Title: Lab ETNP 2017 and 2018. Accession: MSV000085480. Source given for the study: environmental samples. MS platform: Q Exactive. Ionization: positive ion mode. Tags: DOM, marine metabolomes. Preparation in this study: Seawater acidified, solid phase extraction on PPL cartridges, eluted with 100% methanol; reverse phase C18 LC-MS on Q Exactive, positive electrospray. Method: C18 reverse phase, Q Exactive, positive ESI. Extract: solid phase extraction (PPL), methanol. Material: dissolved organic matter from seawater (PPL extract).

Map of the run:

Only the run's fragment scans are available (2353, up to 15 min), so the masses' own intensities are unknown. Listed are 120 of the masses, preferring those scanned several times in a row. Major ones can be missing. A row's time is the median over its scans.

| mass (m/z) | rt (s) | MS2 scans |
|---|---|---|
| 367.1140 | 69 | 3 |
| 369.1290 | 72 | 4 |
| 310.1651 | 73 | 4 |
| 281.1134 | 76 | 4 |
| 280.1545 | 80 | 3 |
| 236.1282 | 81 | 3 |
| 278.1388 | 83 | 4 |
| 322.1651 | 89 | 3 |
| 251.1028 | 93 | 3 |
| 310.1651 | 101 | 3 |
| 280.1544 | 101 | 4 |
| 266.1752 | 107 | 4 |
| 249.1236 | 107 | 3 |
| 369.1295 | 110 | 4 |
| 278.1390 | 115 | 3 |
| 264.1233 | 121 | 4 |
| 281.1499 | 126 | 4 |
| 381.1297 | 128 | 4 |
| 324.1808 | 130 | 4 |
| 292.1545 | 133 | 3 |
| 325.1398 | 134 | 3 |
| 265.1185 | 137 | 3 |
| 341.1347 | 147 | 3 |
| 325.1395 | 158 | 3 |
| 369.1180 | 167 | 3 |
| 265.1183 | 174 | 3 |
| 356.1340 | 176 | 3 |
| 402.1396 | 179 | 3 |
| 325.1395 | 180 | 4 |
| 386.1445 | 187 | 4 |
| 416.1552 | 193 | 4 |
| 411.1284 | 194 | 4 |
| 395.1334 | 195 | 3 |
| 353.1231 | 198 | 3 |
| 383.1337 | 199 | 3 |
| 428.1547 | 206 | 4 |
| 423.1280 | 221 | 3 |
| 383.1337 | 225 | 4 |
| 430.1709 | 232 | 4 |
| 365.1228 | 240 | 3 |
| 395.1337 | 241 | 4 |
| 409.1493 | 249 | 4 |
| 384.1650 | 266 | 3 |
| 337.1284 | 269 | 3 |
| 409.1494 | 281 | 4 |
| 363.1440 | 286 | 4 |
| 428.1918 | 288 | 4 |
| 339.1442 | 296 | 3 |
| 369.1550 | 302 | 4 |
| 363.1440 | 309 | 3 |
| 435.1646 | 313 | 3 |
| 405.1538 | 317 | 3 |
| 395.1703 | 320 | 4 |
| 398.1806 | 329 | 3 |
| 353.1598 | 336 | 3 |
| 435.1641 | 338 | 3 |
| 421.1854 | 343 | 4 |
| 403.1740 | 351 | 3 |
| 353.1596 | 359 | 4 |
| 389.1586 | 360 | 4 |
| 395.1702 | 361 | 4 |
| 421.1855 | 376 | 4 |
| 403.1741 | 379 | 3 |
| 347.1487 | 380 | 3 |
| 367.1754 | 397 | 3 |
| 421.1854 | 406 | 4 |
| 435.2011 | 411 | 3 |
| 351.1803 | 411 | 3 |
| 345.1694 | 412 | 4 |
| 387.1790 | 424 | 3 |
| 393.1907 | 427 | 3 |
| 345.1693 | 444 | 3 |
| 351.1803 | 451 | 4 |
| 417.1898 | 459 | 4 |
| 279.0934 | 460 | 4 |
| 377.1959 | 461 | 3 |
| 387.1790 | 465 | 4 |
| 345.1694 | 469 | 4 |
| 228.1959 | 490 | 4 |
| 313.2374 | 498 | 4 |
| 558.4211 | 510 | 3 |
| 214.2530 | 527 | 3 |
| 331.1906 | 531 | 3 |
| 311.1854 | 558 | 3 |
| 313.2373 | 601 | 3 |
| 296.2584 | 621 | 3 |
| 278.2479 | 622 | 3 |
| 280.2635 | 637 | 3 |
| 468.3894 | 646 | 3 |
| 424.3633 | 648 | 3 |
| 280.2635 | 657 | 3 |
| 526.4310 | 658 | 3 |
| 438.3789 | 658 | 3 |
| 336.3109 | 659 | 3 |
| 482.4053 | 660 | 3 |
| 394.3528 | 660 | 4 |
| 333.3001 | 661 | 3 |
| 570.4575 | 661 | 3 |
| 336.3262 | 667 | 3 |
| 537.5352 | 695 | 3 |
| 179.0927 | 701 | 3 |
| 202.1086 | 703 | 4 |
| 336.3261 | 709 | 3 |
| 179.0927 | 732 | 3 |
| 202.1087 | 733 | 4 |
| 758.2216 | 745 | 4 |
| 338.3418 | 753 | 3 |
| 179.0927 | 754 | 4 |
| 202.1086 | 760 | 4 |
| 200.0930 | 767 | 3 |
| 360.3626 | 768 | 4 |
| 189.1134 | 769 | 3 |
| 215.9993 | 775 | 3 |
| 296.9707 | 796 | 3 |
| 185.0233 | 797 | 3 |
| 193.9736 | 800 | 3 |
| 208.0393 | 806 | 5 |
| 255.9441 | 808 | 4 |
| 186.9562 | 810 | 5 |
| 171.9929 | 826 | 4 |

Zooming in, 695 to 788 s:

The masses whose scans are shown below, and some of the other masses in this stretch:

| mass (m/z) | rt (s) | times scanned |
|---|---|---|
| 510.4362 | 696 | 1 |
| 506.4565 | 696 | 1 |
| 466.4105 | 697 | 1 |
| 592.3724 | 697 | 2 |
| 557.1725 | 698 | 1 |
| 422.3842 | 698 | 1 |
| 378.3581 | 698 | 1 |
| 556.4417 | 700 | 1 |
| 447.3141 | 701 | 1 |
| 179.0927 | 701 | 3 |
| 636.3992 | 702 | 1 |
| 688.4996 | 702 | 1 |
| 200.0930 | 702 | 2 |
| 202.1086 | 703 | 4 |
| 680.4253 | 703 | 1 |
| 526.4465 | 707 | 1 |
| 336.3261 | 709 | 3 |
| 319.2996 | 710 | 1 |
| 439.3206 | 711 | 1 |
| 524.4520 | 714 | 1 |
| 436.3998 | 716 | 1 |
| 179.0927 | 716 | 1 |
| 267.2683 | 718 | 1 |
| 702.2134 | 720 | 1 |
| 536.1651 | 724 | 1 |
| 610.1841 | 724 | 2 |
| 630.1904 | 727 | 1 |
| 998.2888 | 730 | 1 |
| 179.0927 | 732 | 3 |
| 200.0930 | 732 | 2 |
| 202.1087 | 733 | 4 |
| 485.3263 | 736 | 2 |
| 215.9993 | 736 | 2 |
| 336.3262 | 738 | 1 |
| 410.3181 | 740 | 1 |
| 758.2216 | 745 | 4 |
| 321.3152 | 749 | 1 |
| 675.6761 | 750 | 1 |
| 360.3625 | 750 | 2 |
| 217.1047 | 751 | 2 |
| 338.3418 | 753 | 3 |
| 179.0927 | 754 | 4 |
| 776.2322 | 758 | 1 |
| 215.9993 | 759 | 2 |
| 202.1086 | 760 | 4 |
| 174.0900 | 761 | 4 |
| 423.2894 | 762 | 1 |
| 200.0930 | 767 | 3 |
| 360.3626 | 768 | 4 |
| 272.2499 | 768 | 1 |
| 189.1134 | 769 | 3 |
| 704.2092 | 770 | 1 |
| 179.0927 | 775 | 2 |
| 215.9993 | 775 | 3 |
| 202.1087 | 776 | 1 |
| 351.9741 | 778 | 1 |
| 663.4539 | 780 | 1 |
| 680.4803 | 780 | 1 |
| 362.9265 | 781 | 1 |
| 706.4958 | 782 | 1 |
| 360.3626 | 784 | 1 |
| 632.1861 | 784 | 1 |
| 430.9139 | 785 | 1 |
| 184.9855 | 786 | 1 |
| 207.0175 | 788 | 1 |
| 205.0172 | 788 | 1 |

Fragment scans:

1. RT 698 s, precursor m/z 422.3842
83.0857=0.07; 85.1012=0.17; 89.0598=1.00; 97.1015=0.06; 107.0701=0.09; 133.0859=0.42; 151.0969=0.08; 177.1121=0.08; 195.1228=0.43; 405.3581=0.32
Tentatively 2-[2-[2-(2-pentadecoxyethoxy)ethoxy]ethoxy]ethanol, CCCCCCCCCCCCCCCOCCOCCOCCOCCO or a related isomer (C23H48O5, [M+NH4]+). Class: Organooxygen compounds.
Peak assignments: 83.0857 C6H11+; 85.1012 C6H13+; 97.1015 C7H13+; 107.0701 C4H11O3+; 151.0969 C6H15O4+; 195.1228 C8H19O5+; 405.3581 C23H49O5+

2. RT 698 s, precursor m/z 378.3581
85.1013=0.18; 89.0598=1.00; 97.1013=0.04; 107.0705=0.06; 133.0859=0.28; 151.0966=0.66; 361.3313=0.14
Tentatively 2-[2-(2-pentadecoxyethoxy)ethoxy]ethanol, CCCCCCCCCCCCCCCOCCOCCOCCO or a related isomer (C21H44O4, [M+NH4]+).
Peak assignments: 85.1013 C6H13+; 97.1013 C7H13+; 107.0705 C4H11O3+; 151.0966 C6H15O4+; 361.3313 C21H45O4+

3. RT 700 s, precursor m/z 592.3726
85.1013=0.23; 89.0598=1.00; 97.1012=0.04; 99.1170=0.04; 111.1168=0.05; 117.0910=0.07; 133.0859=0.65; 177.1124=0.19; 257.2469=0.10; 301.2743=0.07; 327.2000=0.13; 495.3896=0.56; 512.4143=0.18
Tentatively CCCCCCCCCCCCOCCOCCOCCOCCOCCOCCOCCOS(=O)(=O)O or a related isomer (C26H54O11S, [M+NH4]+).
Peak assignments: 85.1013 C6H13+; 89.0598 C4H9O2+; 97.1012 C7H13+; 99.1170 C7H15+; 111.1168 C8H15+; 117.0910 C6H13O2+; 133.0859 C6H13O3+; 177.1124 C8H17O4+; 257.2469 C16H33O2+; 301.2743 C18H37O3+; 495.3896 C26H55O8+

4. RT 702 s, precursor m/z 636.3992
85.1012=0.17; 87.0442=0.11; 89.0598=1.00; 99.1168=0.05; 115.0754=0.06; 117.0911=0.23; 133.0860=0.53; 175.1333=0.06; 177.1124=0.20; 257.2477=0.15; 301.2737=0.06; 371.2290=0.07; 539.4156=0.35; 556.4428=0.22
Likely CCCCCCCCCCCCOCCOCCOCCOCCOCCOCCOCCOCCOS(=O)(=O)O or a close isomer (C28H58O12S, [M+NH4]+).
Peak assignments: 85.1012 C6H13+; 87.0442 C4H7O2+; 89.0598 C4H9O2+; 99.1168 C7H15+; 115.0754 C6H11O2+; 117.0911 C6H13O2+; 133.0860 C6H13O3+; 175.1333 C9H19O3+; 177.1124 C8H17O4+; 257.2477 C16H33O2+; 301.2737 C18H37O3+; 539.4156 C28H59O9+

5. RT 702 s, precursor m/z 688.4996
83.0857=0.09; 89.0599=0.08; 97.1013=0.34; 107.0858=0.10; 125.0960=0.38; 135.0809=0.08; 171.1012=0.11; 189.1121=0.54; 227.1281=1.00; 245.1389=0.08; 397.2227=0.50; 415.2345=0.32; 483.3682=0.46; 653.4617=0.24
Ion formula probably C37H70NO10+.
Peak assignments: 83.0857 C6H11+; 97.1013 C7H13+; 107.0858 C8H11+; 125.0960 C8H13O+; 135.0809 C9H11O+; 171.1012 C9H15O3+; 189.1121 C9H17O4+; 227.1281 C12H19O4+; 245.1389 C12H21O5+; 483.3682 C28H51O6+; 653.4617 C37H65O9+

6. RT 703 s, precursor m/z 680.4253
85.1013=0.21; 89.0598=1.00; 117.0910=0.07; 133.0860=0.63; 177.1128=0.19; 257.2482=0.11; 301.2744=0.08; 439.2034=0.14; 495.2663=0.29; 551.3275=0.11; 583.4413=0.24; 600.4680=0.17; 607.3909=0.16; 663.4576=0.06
Tentatively CCCCCCCCCCCCOCCOCCOCCOCCOCCOCCOCCOCCOCCOS(=O)(=O)O or a related isomer (C30H62O13S, [M+NH4]+). Class: Organic sulfuric acids and derivatives.
Peak assignments: 85.1013 C6H13+; 89.0598 C4H9O2+; 117.0910 C6H13O2+; 133.0860 C6H13O3+; 177.1128 C8H17O4+; 257.2482 C16H33O2+; 301.2744 C18H37O3+; 583.4413 C30H63O10+

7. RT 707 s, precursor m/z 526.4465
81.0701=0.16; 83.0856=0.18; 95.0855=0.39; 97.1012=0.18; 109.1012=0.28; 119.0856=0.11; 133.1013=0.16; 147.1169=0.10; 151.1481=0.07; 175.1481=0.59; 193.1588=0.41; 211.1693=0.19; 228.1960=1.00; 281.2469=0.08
The ion is C31H60NO5+. This scan alone may not settle the call.
Peak assignments: 81.0701 C6H9+; 83.0856 C6H11+; 95.0855 C7H11+; 97.1012 C7H13+; 109.1012 C8H13+; 119.0856 C9H11+; 133.1013 C10H13+; 147.1169 C11H15+; 151.1481 C11H19+; 175.1481 C13H19+; 193.1588 C13H21O+; 211.1693 C13H23O2+; 228.1960 C13H26NO2+; 281.2469 C18H33O2+

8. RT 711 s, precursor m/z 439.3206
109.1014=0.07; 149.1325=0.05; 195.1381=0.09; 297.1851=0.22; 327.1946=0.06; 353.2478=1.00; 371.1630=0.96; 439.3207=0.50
The ion is C29H43O3+. This scan alone may not settle the call.
Peak assignments: 109.1014 C8H13+; 149.1325 C11H17+; 195.1381 C12H19O2+; 297.1851 C20H25O2+; 353.2478 C24H33O2+; 439.3207 C29H43O3+ (precursor)

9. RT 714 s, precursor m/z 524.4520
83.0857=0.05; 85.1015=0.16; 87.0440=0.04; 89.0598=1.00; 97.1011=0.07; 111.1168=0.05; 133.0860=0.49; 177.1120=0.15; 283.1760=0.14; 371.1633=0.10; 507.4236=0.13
Tentatively CCCCCCCCCCCCCCCCOCCOCCOCCOCCOCCOCCO or a related isomer (C28H58O7, [M+NH4]+).
Peak assignments: 83.0857 C6H11+; 85.1015 C6H13+; 87.0440 C4H7O2+; 97.1011 C7H13+; 111.1168 C8H15+; 283.1760 C12H27O7+

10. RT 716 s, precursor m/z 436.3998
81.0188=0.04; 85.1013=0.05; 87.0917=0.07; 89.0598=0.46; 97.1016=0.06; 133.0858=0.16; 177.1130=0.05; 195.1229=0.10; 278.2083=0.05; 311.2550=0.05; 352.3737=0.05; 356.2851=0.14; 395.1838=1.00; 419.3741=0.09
The ion is C24H54NO5+. Some main peaks are unassigned, so the spectrum may be mixed.

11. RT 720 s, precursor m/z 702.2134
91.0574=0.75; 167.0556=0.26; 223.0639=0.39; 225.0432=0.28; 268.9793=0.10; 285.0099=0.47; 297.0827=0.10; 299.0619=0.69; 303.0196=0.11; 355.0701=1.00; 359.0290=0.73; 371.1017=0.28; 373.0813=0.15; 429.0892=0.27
Reads as siloxane background ion.

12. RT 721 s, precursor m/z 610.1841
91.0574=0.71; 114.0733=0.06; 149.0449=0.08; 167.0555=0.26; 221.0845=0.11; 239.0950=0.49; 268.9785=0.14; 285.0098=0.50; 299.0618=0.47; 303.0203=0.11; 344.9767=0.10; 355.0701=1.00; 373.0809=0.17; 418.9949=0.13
Reads as siloxane background ion.

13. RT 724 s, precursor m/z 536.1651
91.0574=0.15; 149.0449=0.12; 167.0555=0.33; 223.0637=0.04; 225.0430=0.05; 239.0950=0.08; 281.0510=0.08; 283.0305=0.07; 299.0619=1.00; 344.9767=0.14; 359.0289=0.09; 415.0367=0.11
Reads as siloxane background ion.

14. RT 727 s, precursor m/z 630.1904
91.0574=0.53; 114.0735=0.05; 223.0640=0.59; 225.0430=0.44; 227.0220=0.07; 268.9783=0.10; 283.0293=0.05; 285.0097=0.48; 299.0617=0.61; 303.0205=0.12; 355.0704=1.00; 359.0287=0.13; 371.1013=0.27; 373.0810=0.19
Reads as siloxane background ion.

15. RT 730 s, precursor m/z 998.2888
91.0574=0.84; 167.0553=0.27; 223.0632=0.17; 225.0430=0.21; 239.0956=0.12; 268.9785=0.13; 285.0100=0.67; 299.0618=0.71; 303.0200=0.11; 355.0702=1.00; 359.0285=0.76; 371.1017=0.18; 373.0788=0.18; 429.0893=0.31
Reads as siloxane background ion.

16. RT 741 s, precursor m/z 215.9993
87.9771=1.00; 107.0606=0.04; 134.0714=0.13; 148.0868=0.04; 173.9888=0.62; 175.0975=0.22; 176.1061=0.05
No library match. No formula scored well. Losses from the precursor: C2H2O to 173.9888.

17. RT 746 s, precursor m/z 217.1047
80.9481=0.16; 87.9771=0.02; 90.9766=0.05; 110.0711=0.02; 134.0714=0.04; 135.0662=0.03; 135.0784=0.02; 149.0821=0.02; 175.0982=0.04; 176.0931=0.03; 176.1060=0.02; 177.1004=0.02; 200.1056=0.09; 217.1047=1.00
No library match. No formula scored well. Fragments with one fitting formula: 149.0821 C7H9N4+, 135.0662 C6H7N4+, 134.0714 C7H8N3+, 110.0711 C5H8N3+.

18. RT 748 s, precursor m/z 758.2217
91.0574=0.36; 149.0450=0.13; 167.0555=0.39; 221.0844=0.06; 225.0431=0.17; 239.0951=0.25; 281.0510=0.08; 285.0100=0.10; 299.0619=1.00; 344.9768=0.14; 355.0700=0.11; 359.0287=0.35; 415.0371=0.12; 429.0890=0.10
Reads as siloxane background ion.

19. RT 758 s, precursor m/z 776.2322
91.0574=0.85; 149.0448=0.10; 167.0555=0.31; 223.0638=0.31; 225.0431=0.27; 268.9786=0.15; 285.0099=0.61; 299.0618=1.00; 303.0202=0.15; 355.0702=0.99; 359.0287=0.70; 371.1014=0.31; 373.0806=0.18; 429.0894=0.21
Reads as siloxane background ion.

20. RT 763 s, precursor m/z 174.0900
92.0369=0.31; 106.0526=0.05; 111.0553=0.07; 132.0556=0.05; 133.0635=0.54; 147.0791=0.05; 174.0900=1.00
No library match. No formula scored well. Fragments with one fitting formula: 132.0556 C7H6N3+.

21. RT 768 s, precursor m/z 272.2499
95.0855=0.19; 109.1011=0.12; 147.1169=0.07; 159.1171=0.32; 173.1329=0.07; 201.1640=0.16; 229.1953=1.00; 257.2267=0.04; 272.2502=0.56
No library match. No formula scored well.

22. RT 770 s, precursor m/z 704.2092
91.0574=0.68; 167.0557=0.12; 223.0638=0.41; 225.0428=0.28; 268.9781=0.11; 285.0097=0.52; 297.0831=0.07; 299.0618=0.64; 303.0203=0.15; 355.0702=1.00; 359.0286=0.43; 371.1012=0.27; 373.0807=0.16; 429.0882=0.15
Reads as siloxane background ion.

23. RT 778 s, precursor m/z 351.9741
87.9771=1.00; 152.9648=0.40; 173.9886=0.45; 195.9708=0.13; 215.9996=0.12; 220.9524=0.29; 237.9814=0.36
Reads as inorganic or metal-containing ion.

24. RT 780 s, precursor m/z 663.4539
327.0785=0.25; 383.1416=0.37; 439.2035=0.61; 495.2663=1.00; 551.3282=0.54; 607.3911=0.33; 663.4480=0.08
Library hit: Tris(2,4-di-tert-butylphenyl)phosphate; C42H63O4P; [M+H]+; CC(C)(C)c1ccc(OP(=O)(Oc2ccc(C(C)(C)C)cc2C(C)(C)C)Oc2ccc(C(C)(C)C)cc2C(C)(C)C)c(C(C)(C)C)c1.
Peak assignments: 383.1416 C22H24O4P+; 439.2035 C26H32O4P+; 495.2663 C30H40O4P+; 551.3282 C34H48O4P+; 607.3911 C38H56O4P+; 663.4480 C42H64O4P+ (precursor)

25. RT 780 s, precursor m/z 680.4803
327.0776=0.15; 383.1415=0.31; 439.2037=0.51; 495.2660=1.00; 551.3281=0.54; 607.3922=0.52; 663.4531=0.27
Appears at about the same time as scan 24, and the two masses fit one molecule, C42H63O4P, as [M+H]+ there and [M+NH4]+ here. [M+NH4]+ of C42H63O4P, probably Tris(2,4-di-tert-butylphenyl)phosphate, CC(C)(C)c1ccc(OP(=O)(Oc2ccc(C(C)(C)C)cc2C(C)(C)C)Oc2ccc(C(C)(C)C)cc2C(C)(C)C)c(C(C)(C)C)c1.
Peak assignments: 327.0776 C18H16O4P+; 383.1415 C22H24O4P+; 439.2037 C26H32O4P+; 495.2660 C30H40O4P+; 551.3281 C34H48O4P+; 607.3922 C38H56O4P+; 663.4531 C42H64O4P+
Structure candidates for C42H63O4P [M+NH4]+, most likely first: Tris(2,4-di-tert-butylphenyl)phosphate, CC(C)(C)c1ccc(OP(=O)(Oc2ccc(C(C)(C)C)cc2C(C)(C)C)Oc2ccc(C(C)(C)C)cc2C(C)(C)C)c(C(C)(C)C)c1: 84%; something else: 16%

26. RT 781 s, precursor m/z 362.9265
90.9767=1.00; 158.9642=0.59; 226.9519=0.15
Reads as salt cluster ion.

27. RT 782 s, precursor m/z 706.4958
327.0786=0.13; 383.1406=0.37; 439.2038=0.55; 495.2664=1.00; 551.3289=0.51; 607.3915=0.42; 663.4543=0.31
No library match. Formula candidates: C44H69NO4P+ 0.21.

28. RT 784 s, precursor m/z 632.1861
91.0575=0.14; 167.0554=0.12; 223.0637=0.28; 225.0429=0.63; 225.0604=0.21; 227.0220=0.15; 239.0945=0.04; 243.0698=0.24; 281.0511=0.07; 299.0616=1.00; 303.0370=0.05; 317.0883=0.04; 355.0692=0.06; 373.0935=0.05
Reads as siloxane background ion.

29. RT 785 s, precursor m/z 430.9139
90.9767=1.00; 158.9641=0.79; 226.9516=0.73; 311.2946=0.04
Reads as salt cluster ion.

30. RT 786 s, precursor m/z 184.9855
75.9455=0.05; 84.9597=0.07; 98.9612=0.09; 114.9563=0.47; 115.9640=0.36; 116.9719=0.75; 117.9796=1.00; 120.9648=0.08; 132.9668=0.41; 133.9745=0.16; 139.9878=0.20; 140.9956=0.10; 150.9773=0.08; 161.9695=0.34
Reads as inorganic or metal-containing ion.

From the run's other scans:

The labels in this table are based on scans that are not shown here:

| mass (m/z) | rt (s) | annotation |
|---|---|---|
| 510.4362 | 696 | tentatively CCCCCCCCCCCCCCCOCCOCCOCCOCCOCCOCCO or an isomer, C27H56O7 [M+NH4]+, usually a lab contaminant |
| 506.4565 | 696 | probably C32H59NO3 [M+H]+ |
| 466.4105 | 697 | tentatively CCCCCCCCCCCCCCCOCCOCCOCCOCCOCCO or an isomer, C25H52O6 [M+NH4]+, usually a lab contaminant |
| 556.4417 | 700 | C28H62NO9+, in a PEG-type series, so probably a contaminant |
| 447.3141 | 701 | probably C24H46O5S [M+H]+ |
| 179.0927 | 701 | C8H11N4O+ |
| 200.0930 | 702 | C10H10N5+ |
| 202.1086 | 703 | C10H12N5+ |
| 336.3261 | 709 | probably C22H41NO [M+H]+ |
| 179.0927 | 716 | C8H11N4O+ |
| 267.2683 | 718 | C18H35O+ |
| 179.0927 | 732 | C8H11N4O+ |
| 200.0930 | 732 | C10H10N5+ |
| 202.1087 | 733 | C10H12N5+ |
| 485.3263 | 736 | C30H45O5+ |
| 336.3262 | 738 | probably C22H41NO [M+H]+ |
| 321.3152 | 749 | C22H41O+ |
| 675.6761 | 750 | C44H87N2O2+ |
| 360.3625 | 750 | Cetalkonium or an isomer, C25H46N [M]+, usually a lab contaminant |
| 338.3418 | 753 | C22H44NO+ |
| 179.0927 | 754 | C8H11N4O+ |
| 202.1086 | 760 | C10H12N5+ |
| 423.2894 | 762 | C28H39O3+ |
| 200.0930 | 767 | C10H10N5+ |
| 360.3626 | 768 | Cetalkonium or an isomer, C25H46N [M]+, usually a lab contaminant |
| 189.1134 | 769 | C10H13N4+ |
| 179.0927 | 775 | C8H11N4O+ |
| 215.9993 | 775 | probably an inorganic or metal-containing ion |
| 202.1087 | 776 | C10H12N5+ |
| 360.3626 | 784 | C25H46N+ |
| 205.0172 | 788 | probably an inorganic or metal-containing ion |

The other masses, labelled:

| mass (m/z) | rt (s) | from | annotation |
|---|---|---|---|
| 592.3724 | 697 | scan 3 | tentatively CCCCCCCCCCCCOCCOCCOCCOCCOCCOCCOCCOS(=O)(=O)O or an isomer, C26H54O11S [M+NH4]+, usually a lab contaminant |
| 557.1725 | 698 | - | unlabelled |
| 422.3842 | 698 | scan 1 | tentatively 2-[2-[2-(2-pentadecoxyethoxy)ethoxy]ethoxy]ethanol or an isomer, C23H48O5 [M+NH4]+, usually a lab contaminant |
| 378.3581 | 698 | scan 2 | tentatively 2-[2-(2-pentadecoxyethoxy)ethoxy]ethanol or an isomer, C21H44O4 [M+NH4]+, usually a lab contaminant |
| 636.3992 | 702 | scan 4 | likely CCCCCCCCCCCCOCCOCCOCCOCCOCCOCCOCCOCCOS(=O)(=O)O or an isomer, C28H58O12S [M+NH4]+, usually a lab contaminant |
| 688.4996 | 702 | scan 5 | tentatively C37H70NO10+ |
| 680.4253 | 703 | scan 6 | tentatively CCCCCCCCCCCCOCCOCCOCCOCCOCCOCCOCCOCCOCCOS(=O)(=O)O or an isomer, C30H62O13S [M+NH4]+, usually a lab contaminant |
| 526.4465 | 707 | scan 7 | probably C31H60NO5+ |
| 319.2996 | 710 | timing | probably [M+H-NH3]+ of the molecule that gives 336.3261 (C22H41NO) |
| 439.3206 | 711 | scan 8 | probably C29H43O3+ |
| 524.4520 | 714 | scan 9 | tentatively CCCCCCCCCCCCCCCCOCCOCCOCCOCCOCCOCCO or an isomer, C28H58O7 [M+NH4]+, usually a lab contaminant |
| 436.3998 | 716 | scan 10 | probably C24H54NO5+ (the spectrum may be mixed) |
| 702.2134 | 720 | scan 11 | probably a siloxane background ion |
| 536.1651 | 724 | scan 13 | probably a siloxane background ion |
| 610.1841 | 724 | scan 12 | probably a siloxane background ion |
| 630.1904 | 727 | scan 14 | probably a siloxane background ion |
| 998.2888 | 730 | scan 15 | probably a siloxane background ion |
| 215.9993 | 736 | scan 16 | unlabelled |
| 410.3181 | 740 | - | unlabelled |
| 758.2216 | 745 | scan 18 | probably a siloxane background ion |
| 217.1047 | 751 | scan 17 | unlabelled |
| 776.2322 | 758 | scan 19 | probably a siloxane background ion |
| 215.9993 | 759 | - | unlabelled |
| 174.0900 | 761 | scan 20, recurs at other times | unlabelled (perhaps background, or a peak's tail) |
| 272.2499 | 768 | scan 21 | unlabelled |
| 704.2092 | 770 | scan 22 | probably a siloxane background ion |
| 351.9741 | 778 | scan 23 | probably an inorganic or metal-containing ion |
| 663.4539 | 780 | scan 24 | putatively Tris(2,4-di-tert-butylphenyl)phosphate, C42H63O4P [M+H]+, usually a lab contaminant |
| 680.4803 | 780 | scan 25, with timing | probably [M+NH4]+ of the molecule that gives 663.4539 (putatively Tris(2,4-di-tert-butylphenyl)phosphate), usually a lab contaminant |
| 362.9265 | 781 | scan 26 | probably a salt cluster ion |
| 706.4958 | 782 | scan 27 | unlabelled |
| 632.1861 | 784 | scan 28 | probably a siloxane background ion |
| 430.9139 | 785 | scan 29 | probably a salt cluster ion |
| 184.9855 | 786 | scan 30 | probably an inorganic or metal-containing ion |
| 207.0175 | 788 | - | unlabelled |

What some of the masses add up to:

- At 709 s, 2 masses probably come from one molecule, C22H41NO: 336.3261 [M+H]+ and 319.2996 [M+H-NH3]+.
- At 780 s, 2 masses probably come from one molecule, putatively Tris(2,4-di-tert-butylphenyl)phosphate (C42H63O4P), usually a lab contaminant: 663.4539 [M+H]+ and 680.4803 [M+NH4]+.